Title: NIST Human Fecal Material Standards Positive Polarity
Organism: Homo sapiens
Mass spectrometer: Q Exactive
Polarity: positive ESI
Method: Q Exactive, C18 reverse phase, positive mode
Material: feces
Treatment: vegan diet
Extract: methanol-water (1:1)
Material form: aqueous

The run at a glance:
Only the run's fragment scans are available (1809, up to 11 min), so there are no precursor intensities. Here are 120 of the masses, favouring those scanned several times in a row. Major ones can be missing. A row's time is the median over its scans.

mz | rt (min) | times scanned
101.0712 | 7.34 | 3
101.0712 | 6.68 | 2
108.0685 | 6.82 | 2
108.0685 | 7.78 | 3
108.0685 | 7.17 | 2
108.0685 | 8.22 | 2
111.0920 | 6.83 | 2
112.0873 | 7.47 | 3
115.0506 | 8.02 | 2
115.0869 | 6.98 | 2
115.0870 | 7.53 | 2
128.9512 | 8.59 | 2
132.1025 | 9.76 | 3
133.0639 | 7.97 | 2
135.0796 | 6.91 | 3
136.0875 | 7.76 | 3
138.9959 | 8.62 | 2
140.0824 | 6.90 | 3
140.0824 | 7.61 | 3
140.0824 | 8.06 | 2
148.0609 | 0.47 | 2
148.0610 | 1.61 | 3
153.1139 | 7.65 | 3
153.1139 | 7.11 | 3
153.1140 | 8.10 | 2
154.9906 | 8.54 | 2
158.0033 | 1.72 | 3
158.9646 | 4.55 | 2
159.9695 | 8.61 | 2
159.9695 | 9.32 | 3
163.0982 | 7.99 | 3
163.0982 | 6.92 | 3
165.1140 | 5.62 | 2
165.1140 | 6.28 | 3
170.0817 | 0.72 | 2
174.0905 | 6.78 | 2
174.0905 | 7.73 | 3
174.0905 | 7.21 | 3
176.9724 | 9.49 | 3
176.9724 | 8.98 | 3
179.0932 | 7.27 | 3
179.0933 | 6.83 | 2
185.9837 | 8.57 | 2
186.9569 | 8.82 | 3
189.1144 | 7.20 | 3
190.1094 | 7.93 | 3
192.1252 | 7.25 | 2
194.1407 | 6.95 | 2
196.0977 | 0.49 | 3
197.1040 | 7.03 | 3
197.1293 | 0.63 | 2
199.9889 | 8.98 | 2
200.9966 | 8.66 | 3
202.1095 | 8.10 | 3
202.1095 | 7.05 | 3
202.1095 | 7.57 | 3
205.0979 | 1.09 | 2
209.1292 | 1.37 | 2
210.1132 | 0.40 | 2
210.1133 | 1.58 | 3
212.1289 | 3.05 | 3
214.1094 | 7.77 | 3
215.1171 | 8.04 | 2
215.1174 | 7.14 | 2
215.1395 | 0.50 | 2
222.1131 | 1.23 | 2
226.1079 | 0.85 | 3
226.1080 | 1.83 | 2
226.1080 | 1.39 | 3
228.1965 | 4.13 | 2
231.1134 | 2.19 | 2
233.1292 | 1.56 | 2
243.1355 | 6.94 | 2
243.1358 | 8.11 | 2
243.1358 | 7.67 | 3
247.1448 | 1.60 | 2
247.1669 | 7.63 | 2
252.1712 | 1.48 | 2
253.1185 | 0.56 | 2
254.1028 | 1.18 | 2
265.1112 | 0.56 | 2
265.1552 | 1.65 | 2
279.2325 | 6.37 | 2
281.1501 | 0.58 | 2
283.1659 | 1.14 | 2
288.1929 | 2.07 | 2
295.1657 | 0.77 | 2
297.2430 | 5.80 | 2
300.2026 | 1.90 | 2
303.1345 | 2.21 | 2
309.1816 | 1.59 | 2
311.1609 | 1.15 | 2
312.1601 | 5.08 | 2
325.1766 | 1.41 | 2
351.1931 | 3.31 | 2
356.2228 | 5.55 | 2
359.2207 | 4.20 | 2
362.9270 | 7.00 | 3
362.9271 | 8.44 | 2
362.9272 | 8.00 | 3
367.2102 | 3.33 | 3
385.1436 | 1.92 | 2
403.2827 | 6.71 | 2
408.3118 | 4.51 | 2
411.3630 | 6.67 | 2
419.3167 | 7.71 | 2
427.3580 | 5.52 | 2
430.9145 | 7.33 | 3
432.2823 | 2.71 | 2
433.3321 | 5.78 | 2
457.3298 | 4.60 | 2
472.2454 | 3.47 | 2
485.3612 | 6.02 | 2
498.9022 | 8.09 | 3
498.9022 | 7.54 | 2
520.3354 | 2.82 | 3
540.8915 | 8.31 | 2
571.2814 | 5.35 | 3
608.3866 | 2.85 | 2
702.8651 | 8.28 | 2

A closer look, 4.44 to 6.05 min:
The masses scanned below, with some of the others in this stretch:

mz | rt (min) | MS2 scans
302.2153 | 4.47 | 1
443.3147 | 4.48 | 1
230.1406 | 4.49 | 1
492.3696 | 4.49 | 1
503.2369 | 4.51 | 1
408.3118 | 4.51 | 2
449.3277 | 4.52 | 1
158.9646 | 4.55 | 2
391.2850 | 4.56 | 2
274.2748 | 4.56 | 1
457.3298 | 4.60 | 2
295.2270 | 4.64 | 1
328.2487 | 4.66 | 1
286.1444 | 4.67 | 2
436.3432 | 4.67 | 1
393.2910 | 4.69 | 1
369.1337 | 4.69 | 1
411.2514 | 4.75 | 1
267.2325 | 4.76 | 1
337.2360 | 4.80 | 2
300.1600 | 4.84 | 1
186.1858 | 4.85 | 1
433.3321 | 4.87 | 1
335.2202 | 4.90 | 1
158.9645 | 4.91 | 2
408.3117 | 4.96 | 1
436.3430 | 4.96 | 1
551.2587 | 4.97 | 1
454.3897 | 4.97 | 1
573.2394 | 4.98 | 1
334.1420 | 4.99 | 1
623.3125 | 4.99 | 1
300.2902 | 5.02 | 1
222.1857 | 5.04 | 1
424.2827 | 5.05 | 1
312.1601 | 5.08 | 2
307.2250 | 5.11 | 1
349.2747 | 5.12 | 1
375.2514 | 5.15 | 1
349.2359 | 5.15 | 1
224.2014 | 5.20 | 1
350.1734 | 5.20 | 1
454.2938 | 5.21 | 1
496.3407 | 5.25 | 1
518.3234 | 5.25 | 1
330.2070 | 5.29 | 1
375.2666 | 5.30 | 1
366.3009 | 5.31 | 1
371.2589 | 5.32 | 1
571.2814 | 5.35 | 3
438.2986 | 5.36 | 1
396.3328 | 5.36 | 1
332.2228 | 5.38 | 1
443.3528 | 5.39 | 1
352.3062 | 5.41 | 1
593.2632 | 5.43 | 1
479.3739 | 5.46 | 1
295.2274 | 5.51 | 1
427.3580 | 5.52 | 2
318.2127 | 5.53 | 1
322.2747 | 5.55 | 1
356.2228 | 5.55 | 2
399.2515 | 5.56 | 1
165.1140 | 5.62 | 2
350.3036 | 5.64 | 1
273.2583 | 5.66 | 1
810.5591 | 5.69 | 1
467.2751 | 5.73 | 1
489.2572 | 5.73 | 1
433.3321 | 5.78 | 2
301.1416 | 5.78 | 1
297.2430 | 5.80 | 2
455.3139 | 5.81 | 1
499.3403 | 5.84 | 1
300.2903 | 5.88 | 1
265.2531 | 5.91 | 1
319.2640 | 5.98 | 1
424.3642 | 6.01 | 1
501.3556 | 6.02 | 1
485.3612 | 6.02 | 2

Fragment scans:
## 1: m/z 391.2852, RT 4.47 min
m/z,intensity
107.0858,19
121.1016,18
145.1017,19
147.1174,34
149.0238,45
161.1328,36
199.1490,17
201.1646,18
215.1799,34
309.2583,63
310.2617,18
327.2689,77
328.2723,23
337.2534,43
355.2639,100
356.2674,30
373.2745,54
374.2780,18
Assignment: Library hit: 12-Ketolithocholic acid; C24H38O4; [M+H]+; CC(CCC(=O)O)C1CCC2C3CCC4CC(O)CCC4(C)C3CC(=O)C12C. (Lipids and lipid-like molecules > Steroids and steroid derivatives).
Fragment ions:
373.2745 = C24H37O3+
355.2639 = C24H35O2+
337.2534 = C24H33O+
327.2689 = C23H35O+
309.2583 = C23H33+
215.1799 = C16H23+
201.1646 = C15H21+
199.1490 = C15H19+
161.1328 = C12H17+
147.1174 = C11H15+
145.1017 = C11H13+
121.1016 = C9H13+
107.0858 = C8H11+

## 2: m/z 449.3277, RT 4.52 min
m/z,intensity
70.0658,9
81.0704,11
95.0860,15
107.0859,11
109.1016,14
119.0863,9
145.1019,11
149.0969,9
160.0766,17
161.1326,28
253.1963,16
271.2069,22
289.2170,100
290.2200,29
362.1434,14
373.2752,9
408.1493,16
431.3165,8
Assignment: The ion is C27H45O5+. Estimated probability 0.99.
Fragment ions:
431.3165 = C27H43O4+
373.2752 = C24H37O3+
289.2170 = C19H29O2+
271.2069 = C19H27O+
161.1326 = C12H17+
149.0969 = C10H13O+
145.1019 = C11H13+
119.0863 = C9H11+
109.1016 = C8H13+
107.0859 = C8H11+
95.0860 = C7H11+
81.0704 = C6H9+

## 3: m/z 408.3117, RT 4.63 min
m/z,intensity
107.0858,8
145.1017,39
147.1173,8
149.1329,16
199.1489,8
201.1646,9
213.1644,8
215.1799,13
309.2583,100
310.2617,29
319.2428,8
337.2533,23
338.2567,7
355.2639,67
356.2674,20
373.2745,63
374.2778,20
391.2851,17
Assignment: C24H38O4, [M+NH4]+: 12-Ketolithocholic acid or an isomer (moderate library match). CC(CCC(=O)O)C1CCC2C3CCC4CC(O)CCC4(C)C3CC(=O)C12C.
Fragment ions:
391.2851 = C24H39O4+
373.2745 = C24H37O3+
355.2639 = C24H35O2+
337.2533 = C24H33O+
309.2583 = C23H33+
215.1799 = C16H23+
213.1644 = C16H21+
201.1646 = C15H21+
199.1489 = C15H19+
149.1329 = C11H17+
147.1173 = C11H15+
145.1017 = C11H13+
107.0858 = C8H11+

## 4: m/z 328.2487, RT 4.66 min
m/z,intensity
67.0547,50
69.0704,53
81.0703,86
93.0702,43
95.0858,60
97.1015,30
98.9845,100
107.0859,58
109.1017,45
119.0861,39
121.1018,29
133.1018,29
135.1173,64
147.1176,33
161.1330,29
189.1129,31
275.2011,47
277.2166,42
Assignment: Ion C18H34NO4+, likely [M+NH4]+ of C18H30O4; structure open. Estimated probability 0.92.
Fragment ions:
275.2011 = C18H27O2+
189.1129 = C9H17O4+
161.1330 = C12H17+
147.1176 = C11H15+
135.1173 = C10H15+
133.1018 = C10H13+
121.1018 = C9H13+
119.0861 = C9H11+
109.1017 = C8H13+
107.0859 = C8H11+
97.1015 = C7H13+
95.0858 = C7H11+
93.0702 = C7H9+
81.0703 = C6H9+
69.0704 = C5H9+
67.0547 = C5H7+

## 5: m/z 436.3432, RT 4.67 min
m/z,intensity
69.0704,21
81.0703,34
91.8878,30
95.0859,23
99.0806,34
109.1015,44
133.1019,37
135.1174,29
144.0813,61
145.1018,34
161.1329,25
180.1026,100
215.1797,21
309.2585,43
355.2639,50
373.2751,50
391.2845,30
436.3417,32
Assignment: The ion is C26H46NO4+. Estimated probability 0.95.
Fragment ions:
436.3417 = C26H46NO4+ precursor
391.2845 = C24H39O4+
373.2751 = C24H37O3+
355.2639 = C24H35O2+
309.2585 = C23H33+
215.1797 = C16H23+
180.1026 = C10H14NO2+
161.1329 = C12H17+
145.1018 = C11H13+
135.1174 = C10H15+
133.1019 = C10H13+
109.1015 = C8H13+
99.0806 = C6H11O+
95.0859 = C7H11+
81.0703 = C6H9+
69.0704 = C5H9+

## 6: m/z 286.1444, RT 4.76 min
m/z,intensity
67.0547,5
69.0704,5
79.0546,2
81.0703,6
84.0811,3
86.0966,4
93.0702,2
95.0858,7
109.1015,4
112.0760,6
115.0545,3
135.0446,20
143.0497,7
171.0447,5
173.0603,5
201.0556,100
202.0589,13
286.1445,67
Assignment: Putatively Piperine (C17H19NO3, [M+H]+): O=C(C=CC=Cc1ccc2c(c1)OCO2)N1CCCCC1 A positional isomer or stereoisomer could give the same spectrum. (Alkaloids and derivatives).
Fragment ions:
286.1445 = C17H20NO3+ precursor
201.0556 = C12H9O3+ (piece *C(=O)C=CC=Cc1ccc2c(c1)OCO2)
173.0603 = C11H9O2+ (piece *C=CC=Cc1ccc2c(c1)OCO2)
171.0447 = C11H7O2+
143.0497 = C10H7O+
135.0446 = C8H7O2+
115.0545 = C9H7+
112.0760 = C6H10NO+ (piece *C(=O)N1CCCCC1)
86.0966 = C5H12N+ (piece *N1CCCCC1)
84.0811 = C5H10N+ tetrahydropyridinium (piperidine type)
69.0704 = C5H9+

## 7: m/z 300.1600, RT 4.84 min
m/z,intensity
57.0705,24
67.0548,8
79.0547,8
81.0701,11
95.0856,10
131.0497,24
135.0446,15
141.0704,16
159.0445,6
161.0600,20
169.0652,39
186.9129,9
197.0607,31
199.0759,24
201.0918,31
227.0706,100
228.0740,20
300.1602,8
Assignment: The ion is C18H22NO3+. Estimated probability 1.00. Class: Benzodioxoles.
Fragment ions:
300.1602 = C18H22NO3+ precursor
227.0706 = C14H11O3+
201.0918 = C13H13O2+
199.0759 = C13H11O2+
197.0607 = C13H9O2+
169.0652 = C12H9O+
161.0600 = C10H9O2+
159.0445 = C10H7O2+
141.0704 = C11H9+
135.0446 = C8H7O2+
131.0497 = C9H7O+
95.0856 = C7H11+
81.0701 = C6H9+
79.0547 = C6H7+
67.0548 = C5H7+
57.0705 = C4H9+

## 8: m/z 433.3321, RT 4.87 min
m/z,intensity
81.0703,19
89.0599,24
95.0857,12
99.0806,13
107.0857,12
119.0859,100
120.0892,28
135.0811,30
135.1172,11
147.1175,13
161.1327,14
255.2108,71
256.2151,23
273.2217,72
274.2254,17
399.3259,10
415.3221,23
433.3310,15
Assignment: The ion is C27H45O4+. Estimated probability 0.99.
Fragment ions:
433.3310 = C27H45O4+ precursor
415.3221 = C27H43O3+
273.2217 = C19H29O+
255.2108 = C19H27+
161.1327 = C12H17+
147.1175 = C11H15+
135.1172 = C10H15+
135.0811 = C9H11O+
119.0859 = C9H11+
107.0857 = C8H11+
99.0806 = C6H11O+
95.0857 = C7H11+
81.0703 = C6H9+

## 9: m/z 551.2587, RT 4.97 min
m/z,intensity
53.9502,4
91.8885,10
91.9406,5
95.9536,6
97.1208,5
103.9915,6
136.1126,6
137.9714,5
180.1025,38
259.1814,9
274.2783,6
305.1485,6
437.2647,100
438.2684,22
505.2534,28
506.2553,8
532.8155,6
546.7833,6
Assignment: Precursor loses CH2O2 to 505.2534. Fragments with one fitting formula: 136.1126 C9H14N+.

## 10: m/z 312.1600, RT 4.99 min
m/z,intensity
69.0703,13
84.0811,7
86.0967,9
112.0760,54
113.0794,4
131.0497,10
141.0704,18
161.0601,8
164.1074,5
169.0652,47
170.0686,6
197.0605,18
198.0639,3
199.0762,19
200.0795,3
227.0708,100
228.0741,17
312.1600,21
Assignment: The ion is C19H22NO3+. Estimated probability 1.00. Class: Benzodioxoles.
Fragment ions:
312.1600 = C19H22NO3+ precursor
227.0708 = C14H11O3+
199.0762 = C13H11O2+
197.0605 = C13H9O2+
169.0652 = C12H9O+
164.1074 = C10H14NO+
161.0601 = C10H9O2+
141.0704 = C11H9+
131.0497 = C9H7O+
112.0760 = C6H10NO+
86.0967 = C5H12N+
84.0811 = C5H10N+
69.0703 = C5H9+

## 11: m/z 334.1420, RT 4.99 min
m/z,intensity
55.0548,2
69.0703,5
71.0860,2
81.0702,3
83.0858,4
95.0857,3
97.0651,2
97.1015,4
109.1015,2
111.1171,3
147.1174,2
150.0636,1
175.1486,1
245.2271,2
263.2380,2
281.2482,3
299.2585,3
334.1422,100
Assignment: [M+Na]+ of C19H21NO3; best candidate, uncertain: Piperettine, O=C(C=CC=CC=Cc1ccc2c(c1)OCO2)N1CCCCC1. Estimated probability 0.67. Class: Benzodioxoles. This ion alone may not settle the call.
Fragment ions:
334.1422 = C19H21NNaO3+ precursor
175.1486 = C13H19+
147.1174 = C11H15+
111.1171 = C8H15+
109.1015 = C8H13+
97.1015 = C7H13+
97.0651 = C6H9O+
95.0857 = C7H11+
83.0858 = C6H11+
81.0702 = C6H9+
71.0860 = C5H11+
69.0703 = C5H9+
55.0548 = C4H7+

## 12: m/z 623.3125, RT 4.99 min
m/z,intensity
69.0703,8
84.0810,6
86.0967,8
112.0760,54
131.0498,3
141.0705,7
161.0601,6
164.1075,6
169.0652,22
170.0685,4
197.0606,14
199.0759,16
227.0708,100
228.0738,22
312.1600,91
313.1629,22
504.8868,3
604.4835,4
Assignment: Appears at about the same time as scan 11, and the two masses fit one molecule, C19H21NO3, as [M+Na]+ there and [2M+H]+ here. That would make the ion C38H43N2O6+.
Fragment ions:
312.1600 = C19H22NO3+
227.0708 = C14H11O3+
199.0759 = C13H11O2+
197.0606 = C13H9O2+
169.0652 = C12H9O+
164.1075 = C10H14NO+
161.0601 = C10H9O2+
141.0705 = C11H9+
112.0760 = C6H10NO+
86.0967 = C5H12N+
84.0810 = C5H10N+
69.0703 = C5H9+

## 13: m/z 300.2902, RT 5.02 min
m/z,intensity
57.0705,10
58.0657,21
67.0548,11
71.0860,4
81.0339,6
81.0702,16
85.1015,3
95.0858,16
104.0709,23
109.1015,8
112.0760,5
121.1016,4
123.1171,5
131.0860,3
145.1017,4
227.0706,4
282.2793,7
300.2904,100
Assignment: The ion is C18H38NO2+. Estimated probability 1.00.
Fragment ions:
300.2904 = C18H38NO2+ precursor
282.2793 = C18H36NO+
123.1171 = C9H15+
121.1016 = C9H13+
112.0760 = C6H10NO+
109.1015 = C8H13+
104.0709 = C4H10NO2+
95.0858 = C7H11+
85.1015 = C6H13+
81.0702 = C6H9+
81.0339 = C5H5O+
71.0860 = C5H11+
67.0548 = C5H7+
58.0657 = C3H8N+
57.0705 = C4H9+

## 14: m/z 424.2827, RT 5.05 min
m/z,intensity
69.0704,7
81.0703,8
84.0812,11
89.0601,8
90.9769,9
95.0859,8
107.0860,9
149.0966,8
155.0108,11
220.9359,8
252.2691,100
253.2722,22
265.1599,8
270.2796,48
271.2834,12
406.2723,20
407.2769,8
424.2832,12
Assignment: Best ion formula, uncertain: C20H43NO6P+. Estimated probability 0.69. Class: Glycerophospholipids.
Fragment ions:
424.2832 = C20H43NO6P+ precursor
406.2723 = C20H41NO5P+
270.2796 = C17H36NO+
252.2691 = C17H34N+
155.0108 = C3H8O5P+
149.0966 = C10H13O+
107.0860 = C8H11+
95.0859 = C7H11+
89.0601 = C4H9O2+
84.0812 = C5H10N+
81.0703 = C6H9+
69.0704 = C5H9+

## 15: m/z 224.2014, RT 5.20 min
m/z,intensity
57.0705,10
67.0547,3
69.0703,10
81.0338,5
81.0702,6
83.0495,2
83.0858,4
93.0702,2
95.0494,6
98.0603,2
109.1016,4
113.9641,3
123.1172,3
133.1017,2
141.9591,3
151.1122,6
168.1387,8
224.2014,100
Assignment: [M+H]+ of Pellitorine (C14H25NO); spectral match. N(CC(C)C)C(=O)C=CC=CCCCCC Regioisomers cannot be ruled out by MS2.
Fragment ions:
224.2014 = C14H26NO+ precursor
168.1387 = C10H18NO+
151.1122 = C10H15O+ (piece *C(=O)C=CC=CCCCCC)
123.1172 = C9H15+ (piece *C=CC=CCCCCC)
109.1016 = C8H13+
98.0603 = C5H8NO+
95.0494 = C6H7O+
93.0702 = C7H9+
83.0858 = C6H11+
83.0495 = C5H7O+
81.0702 = C6H9+
81.0338 = C5H5O+
69.0703 = C5H9+
67.0547 = C5H7+
57.0705 = C4H9+

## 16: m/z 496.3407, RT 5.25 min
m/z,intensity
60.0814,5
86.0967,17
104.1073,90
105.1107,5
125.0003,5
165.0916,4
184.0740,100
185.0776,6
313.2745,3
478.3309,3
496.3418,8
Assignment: Lipid: LPC 16:0 (C24H50NO7P, [M+H]+).
Fragment ions:
496.3418 = C24H51NO7P+ precursor
184.0740 = C5H15NO4P+
165.0916 = C10H13O2+
125.0003 = C2H6O4P+
104.1073 = C5H14NO+
86.0967 = C5H12N+
60.0814 = C3H10N+

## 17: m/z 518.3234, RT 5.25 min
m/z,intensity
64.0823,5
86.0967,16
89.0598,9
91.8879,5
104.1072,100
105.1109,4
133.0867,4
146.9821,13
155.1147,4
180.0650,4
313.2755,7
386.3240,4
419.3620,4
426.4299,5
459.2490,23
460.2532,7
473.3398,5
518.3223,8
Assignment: Comes out with scan 16, and the two masses fit one molecule, C24H50NO7P, as [M+H]+ there and [M+Na]+ here. C24H50NO7P, [M+Na]+: LPC 16:0 or an isomer (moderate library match). (lysophosphatidylcholine).
Fragment ions:
518.3223 = C24H50NNaO7P+ precursor
459.2490 = C21H41NaO7P+
313.2755 = C19H37O3+
146.9821 = C2H5NaO4P+
104.1072 = C5H14NO+
86.0967 = C5H12N+

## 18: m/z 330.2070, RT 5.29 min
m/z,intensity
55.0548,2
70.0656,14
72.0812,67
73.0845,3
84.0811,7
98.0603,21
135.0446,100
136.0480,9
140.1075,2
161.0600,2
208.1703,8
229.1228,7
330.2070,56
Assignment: The ion is C20H28NO3+. Estimated probability 1.00. Class: Benzodioxoles.
Fragment ions:
330.2070 = C20H28NO3+ precursor
229.1228 = C15H17O2+
208.1703 = C13H22NO+
135.0446 = C8H7O2+
98.0603 = C5H8NO+
84.0811 = C5H10N+
72.0812 = C4H10N+
70.0656 = C4H8N+

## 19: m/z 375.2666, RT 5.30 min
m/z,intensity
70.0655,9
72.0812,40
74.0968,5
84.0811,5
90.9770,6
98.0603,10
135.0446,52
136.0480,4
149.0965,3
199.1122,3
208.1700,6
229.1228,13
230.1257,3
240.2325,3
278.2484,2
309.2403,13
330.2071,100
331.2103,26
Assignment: The ion is C22H35N2O3+. Estimated probability 0.95. Class: Benzodioxoles.
Fragment ions:
330.2071 = C20H28NO3+
229.1228 = C15H17O2+
208.1700 = C13H22NO+
135.0446 = C8H7O2+
98.0603 = C5H8NO+
84.0811 = C5H10N+
74.0968 = C4H12N+
72.0812 = C4H10N+
70.0655 = C4H8N+

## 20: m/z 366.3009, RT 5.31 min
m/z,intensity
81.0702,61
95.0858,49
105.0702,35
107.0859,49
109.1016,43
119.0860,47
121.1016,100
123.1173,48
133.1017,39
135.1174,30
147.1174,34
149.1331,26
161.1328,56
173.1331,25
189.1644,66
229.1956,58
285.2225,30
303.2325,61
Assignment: Ion C22H40NO3+, likely [M+NH4]+ of C22H36O3; structure open. Estimated probability 0.75.
Fragment ions:
303.2325 = C20H31O2+
285.2225 = C20H29O+
189.1644 = C14H21+
173.1331 = C13H17+
161.1328 = C12H17+
149.1331 = C11H17+
147.1174 = C11H15+
135.1174 = C10H15+
133.1017 = C10H13+
123.1173 = C9H15+
121.1016 = C9H13+
119.0860 = C9H11+
109.1016 = C8H13+
107.0859 = C8H11+
105.0702 = C8H9+
95.0858 = C7H11+
81.0702 = C6H9+

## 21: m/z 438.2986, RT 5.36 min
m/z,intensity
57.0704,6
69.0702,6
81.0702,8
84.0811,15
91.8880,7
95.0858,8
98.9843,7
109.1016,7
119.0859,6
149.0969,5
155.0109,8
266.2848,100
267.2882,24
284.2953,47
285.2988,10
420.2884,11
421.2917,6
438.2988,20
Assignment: C21H44NO6P, [M+H]+: LPE O-16:1 or an isomer (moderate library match). Double-bond position and branching are not determined.
Fragment ions:
438.2988 = C21H45NO6P+ precursor
420.2884 = C21H43NO5P+
284.2953 = C18H38NO+
266.2848 = C18H36N+
155.0109 = C3H8O5P+
98.9843 = H4O4P+
95.0858 = C7H11+
84.0811 = C5H10N+
81.0702 = C6H9+

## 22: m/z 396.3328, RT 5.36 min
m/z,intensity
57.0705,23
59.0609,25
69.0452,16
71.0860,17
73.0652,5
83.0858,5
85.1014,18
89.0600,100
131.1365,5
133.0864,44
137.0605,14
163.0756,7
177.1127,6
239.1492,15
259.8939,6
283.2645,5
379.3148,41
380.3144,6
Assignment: Ion C20H46NO6+, likely [M+NH4]+ of C20H42O6; structure open. Estimated probability 0.93. Class: Organooxygen compounds.
Candidates for C20H42O6 [M+NH4]+, with the chance of each:
2-[2-[2-[2-(2-decoxyethoxy)ethoxy]ethoxy]ethoxy]ethanol, CCCCCCCCCCOCCOCCOCCOCCOCCO, p=0.45
CCCCCCC(C)CCOCCOCCOCCOCCOCCO, p=0.07
CCC(C)CCCCCCOCCOCCOCCOCCOCCO, p=0.06
CC(C)CCCC(C)CCOCCOCCOCCOCCOCCO, p=0.05
CC(C)CCCCCCCOCCOCCOCCOCCOCCO, p=0.03
other, p=0.34
Fragment ions:
283.2645 = C18H35O2+
239.1492 = C10H23O6+
177.1127 = C8H17O4+
137.0605 = C8H9O2+
133.0864 = C6H13O3+
89.0600 = C4H9O2+
85.1014 = C6H13+
83.0858 = C6H11+
73.0652 = C4H9O+
71.0860 = C5H11+
57.0705 = C4H9+

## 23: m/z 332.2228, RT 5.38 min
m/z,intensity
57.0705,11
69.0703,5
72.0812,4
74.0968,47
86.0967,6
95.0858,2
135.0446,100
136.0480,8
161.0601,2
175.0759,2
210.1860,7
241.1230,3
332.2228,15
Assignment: The ion is C20H30NO3+. Estimated probability 1.00. Class: Benzodioxoles.
Fragment ions:
332.2228 = C20H30NO3+ precursor
210.1860 = C13H24NO+
135.0446 = C8H7O2+
86.0967 = C5H12N+
74.0968 = C4H12N+
69.0703 = C5H9+
57.0705 = C4H9+

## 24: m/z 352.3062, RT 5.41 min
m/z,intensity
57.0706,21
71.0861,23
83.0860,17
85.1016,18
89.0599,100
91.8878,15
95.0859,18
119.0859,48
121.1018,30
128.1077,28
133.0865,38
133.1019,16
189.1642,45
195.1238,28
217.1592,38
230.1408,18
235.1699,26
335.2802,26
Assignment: The ion is C18H42NO5+. Estimated probability 0.96. Class: Organooxygen compounds.
Fragment ions:
335.2802 = C18H39O5+
195.1238 = C8H19O5+
189.1642 = C14H21+
133.1019 = C10H13+
121.1018 = C9H13+
119.0859 = C9H11+
95.0859 = C7H11+
85.1016 = C6H13+
83.0860 = C6H11+
71.0861 = C5H11+
57.0706 = C4H9+

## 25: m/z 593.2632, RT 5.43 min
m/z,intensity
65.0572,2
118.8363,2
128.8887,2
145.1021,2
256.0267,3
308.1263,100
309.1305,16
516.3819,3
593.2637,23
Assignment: The ion is C34H38N2NaO6+. Estimated probability 0.97. Class: Benzodioxoles. This ion alone may not settle the call.
Fragment ions:
593.2637 = C34H38N2NaO6+ precursor
308.1263 = C17H19NNaO3+

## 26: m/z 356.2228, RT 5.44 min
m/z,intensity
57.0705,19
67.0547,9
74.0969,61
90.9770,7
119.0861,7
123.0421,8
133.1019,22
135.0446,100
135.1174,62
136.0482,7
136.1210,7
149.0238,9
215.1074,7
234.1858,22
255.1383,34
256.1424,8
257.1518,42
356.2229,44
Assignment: The ion is C22H30NO3+. Estimated probability 1.00. Class: Benzodioxoles.
Fragment ions:
356.2229 = C22H30NO3+ precursor
255.1383 = C17H19O2+
234.1858 = C15H24NO+
215.1074 = C14H15O2+
149.0238 = C8H5O3+
135.1174 = C10H15+
135.0446 = C8H7O2+
133.1019 = C10H13+
119.0861 = C9H11+
74.0969 = C4H12N+
67.0547 = C5H7+
57.0705 = C4H9+

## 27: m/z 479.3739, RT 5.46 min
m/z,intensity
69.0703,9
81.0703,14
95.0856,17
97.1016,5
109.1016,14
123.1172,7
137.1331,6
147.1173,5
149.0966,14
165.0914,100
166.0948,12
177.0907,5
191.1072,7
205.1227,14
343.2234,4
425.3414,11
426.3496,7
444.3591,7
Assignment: Ion C29H51O5+, likely [M+H]+ of C29H50O5; structure open. Estimated probability 0.96. Class: Prenol lipids.
Fragment ions:
205.1227 = C13H17O2+
191.1072 = C12H15O2+
177.0907 = C11H13O2+
165.0914 = C10H13O2+
149.0966 = C10H13O+
147.1173 = C11H15+
137.1331 = C10H17+
123.1172 = C9H15+
109.1016 = C8H13+
97.1016 = C7H13+
95.0856 = C7H11+
81.0703 = C6H9+
69.0703 = C5H9+

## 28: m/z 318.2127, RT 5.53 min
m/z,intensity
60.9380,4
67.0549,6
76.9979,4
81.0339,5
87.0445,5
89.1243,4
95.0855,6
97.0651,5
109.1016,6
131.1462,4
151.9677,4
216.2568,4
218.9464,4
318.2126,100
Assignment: Best ion formula, uncertain: C18H30NaO3+. The selected precursor is its M+1 isotope peak. Estimated probability 0.60.

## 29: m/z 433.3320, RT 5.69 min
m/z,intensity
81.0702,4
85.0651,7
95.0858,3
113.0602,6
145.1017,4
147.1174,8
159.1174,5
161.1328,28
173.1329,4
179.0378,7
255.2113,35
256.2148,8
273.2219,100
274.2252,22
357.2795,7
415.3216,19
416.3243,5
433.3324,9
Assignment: Ion C27H45O4+, likely [M+H]+ of C27H44O4; structure open. Estimated probability 0.96.
Fragment ions:
433.3324 = C27H45O4+ precursor
415.3216 = C27H43O3+
357.2795 = C24H37O2+
273.2219 = C19H29O+
255.2113 = C19H27+
173.1329 = C13H17+
161.1328 = C12H17+
159.1174 = C12H15+
147.1174 = C11H15+
113.0602 = C6H9O2+
85.0651 = C5H9O+

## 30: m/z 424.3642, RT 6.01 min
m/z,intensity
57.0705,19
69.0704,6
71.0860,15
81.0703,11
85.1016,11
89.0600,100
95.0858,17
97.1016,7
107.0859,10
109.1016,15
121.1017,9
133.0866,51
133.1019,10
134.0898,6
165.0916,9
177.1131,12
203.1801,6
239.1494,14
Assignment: Likely Laureth-5, CCCCCCCCCCCCOCCOCCOCCOCCOCCO or a close isomer (C22H46O6, [M+NH4]+). Estimated probability 0.73. Class: Organooxygen compounds.
Candidates for C22H46O6 [M+NH4]+, with the chance of each:
Laureth-5, CCCCCCCCCCCCOCCOCCOCCOCCOCCO, p=0.18
CCCCCCCCCCC(C)OCCOCCOCCOCCOCCO, p=0.08
CCCCCCCCCC(CC)OCCOCCOCCOCCOCCO, p=0.05
other, p=0.69
Fragment ions:
239.1494 = C10H23O6+
203.1801 = C15H23+
165.0916 = C10H13O2+
133.1019 = C10H13+
121.1017 = C9H13+
109.1016 = C8H13+
107.0859 = C8H11+
97.1016 = C7H13+
95.0858 = C7H11+
85.1016 = C6H13+
81.0703 = C6H9+
71.0860 = C5H11+
69.0704 = C5H9+
57.0705 = C4H9+

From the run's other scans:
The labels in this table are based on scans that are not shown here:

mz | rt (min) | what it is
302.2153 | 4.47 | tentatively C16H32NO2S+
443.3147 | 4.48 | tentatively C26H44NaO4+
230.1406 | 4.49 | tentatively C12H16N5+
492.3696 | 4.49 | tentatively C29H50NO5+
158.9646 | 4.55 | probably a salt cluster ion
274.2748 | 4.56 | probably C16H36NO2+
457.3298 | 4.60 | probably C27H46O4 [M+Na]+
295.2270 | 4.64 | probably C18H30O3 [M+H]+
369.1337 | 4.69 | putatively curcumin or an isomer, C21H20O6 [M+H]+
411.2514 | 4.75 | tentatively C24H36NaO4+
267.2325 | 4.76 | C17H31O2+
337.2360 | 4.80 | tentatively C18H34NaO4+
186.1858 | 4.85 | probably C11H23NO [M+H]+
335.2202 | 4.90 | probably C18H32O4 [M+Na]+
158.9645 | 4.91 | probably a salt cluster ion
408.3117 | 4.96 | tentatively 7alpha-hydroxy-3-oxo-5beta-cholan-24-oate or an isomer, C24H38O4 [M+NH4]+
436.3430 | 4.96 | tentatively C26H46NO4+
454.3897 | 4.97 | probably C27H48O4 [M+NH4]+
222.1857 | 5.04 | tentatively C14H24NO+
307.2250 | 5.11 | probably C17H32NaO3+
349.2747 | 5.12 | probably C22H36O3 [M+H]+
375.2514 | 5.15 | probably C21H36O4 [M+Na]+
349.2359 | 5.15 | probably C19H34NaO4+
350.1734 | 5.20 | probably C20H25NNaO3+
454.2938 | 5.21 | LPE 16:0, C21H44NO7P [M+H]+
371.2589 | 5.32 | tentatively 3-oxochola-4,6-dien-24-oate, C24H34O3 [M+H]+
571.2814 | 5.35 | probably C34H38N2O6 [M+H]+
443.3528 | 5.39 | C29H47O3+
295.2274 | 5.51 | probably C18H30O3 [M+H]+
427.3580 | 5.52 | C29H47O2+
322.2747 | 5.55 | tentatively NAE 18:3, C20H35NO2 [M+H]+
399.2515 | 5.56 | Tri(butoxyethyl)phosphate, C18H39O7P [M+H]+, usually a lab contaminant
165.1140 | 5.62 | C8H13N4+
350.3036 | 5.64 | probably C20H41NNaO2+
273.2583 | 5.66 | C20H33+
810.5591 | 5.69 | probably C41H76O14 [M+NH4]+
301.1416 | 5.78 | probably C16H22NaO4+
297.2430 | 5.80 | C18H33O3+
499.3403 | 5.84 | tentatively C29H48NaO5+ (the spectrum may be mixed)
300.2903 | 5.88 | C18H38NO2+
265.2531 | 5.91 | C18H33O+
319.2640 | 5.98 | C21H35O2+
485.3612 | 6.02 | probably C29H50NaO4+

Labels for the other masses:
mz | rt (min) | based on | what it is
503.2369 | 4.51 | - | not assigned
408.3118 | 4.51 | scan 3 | tentatively 12-Ketolithocholic acid or an isomer, C24H38O4 [M+NH4]+
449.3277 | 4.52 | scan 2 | C27H45O5+
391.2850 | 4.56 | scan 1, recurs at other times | putatively 12-Ketolithocholic acid, C24H38O4 [M+H]+ (perhaps background, or a peak's tail)
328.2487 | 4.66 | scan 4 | probably C18H30O4 [M+NH4]+
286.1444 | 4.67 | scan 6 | putatively Piperine, C17H19NO3 [M+H]+
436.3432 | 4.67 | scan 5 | C26H46NO4+
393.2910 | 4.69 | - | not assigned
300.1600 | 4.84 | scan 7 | C18H22NO3+
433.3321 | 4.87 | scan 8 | C27H45O4+
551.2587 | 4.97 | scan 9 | not assigned
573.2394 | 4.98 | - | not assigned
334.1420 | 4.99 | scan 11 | tentatively Piperettine, C19H21NO3 [M+Na]+
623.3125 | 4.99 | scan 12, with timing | probably [2M+H]+ of the molecule that gives 334.1420 (tentatively Piperettine)
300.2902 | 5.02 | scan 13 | C18H38NO2+
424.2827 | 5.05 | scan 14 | tentatively C20H43NO6P+
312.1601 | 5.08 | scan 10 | C19H22NO3+
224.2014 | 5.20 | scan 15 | putatively Pellitorine, C14H25NO [M+H]+
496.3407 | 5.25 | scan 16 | LPC 16:0, C24H50NO7P [M+H]+
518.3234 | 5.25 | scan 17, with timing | probably [M+Na]+ of the molecule that gives 496.3407 (LPC 16:0)
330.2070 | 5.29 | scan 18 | C20H28NO3+
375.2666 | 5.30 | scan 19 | C22H35N2O3+
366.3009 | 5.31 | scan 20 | probably C22H36O3 [M+NH4]+
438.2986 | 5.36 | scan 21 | tentatively LPE O-16:1 or an isomer, C21H44NO6P [M+H]+
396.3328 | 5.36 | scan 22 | probably C20H42O6 [M+NH4]+
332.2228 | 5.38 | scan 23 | C20H30NO3+
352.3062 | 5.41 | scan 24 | C18H42NO5+
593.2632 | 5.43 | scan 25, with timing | probably [M+Na]+ of the molecule that gives 571.2814 (C34H38N2O6)
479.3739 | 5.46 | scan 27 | probably C29H50O5 [M+H]+
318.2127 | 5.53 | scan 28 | perhaps an isotope peak of C18H30NaO3+
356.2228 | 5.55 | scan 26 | C22H30NO3+
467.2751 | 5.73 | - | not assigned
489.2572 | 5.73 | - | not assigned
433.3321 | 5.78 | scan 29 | probably C27H44O4 [M+H]+
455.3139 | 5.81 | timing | probably [M+Na]+ of the molecule that gives 433.3321 (C27H44O4)
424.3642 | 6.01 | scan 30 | likely Laureth-5 or an isomer, C22H46O6 [M+NH4]+, usually a lab contaminant
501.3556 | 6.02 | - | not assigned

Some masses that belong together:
- At 4.99 min, 2 masses probably come from one molecule, tentatively Piperettine (C19H21NO3): 334.1420 [M+Na]+ and 623.3125 [2M+H]+.
- At 5.25 min, 2 masses probably come from one molecule, LPC 16:0 (C24H50NO7P): 496.3407 [M+H]+ and 518.3234 [M+Na]+.
- At 5.35 min, 2 masses probably come from one molecule, C34H38N2O6: 571.2814 [M+H]+ and 593.2632 [M+Na]+.
- At 5.78 min, 2 masses probably come from one molecule, C27H44O4: 433.3321 [M+H]+ and 455.3139 [M+Na]+.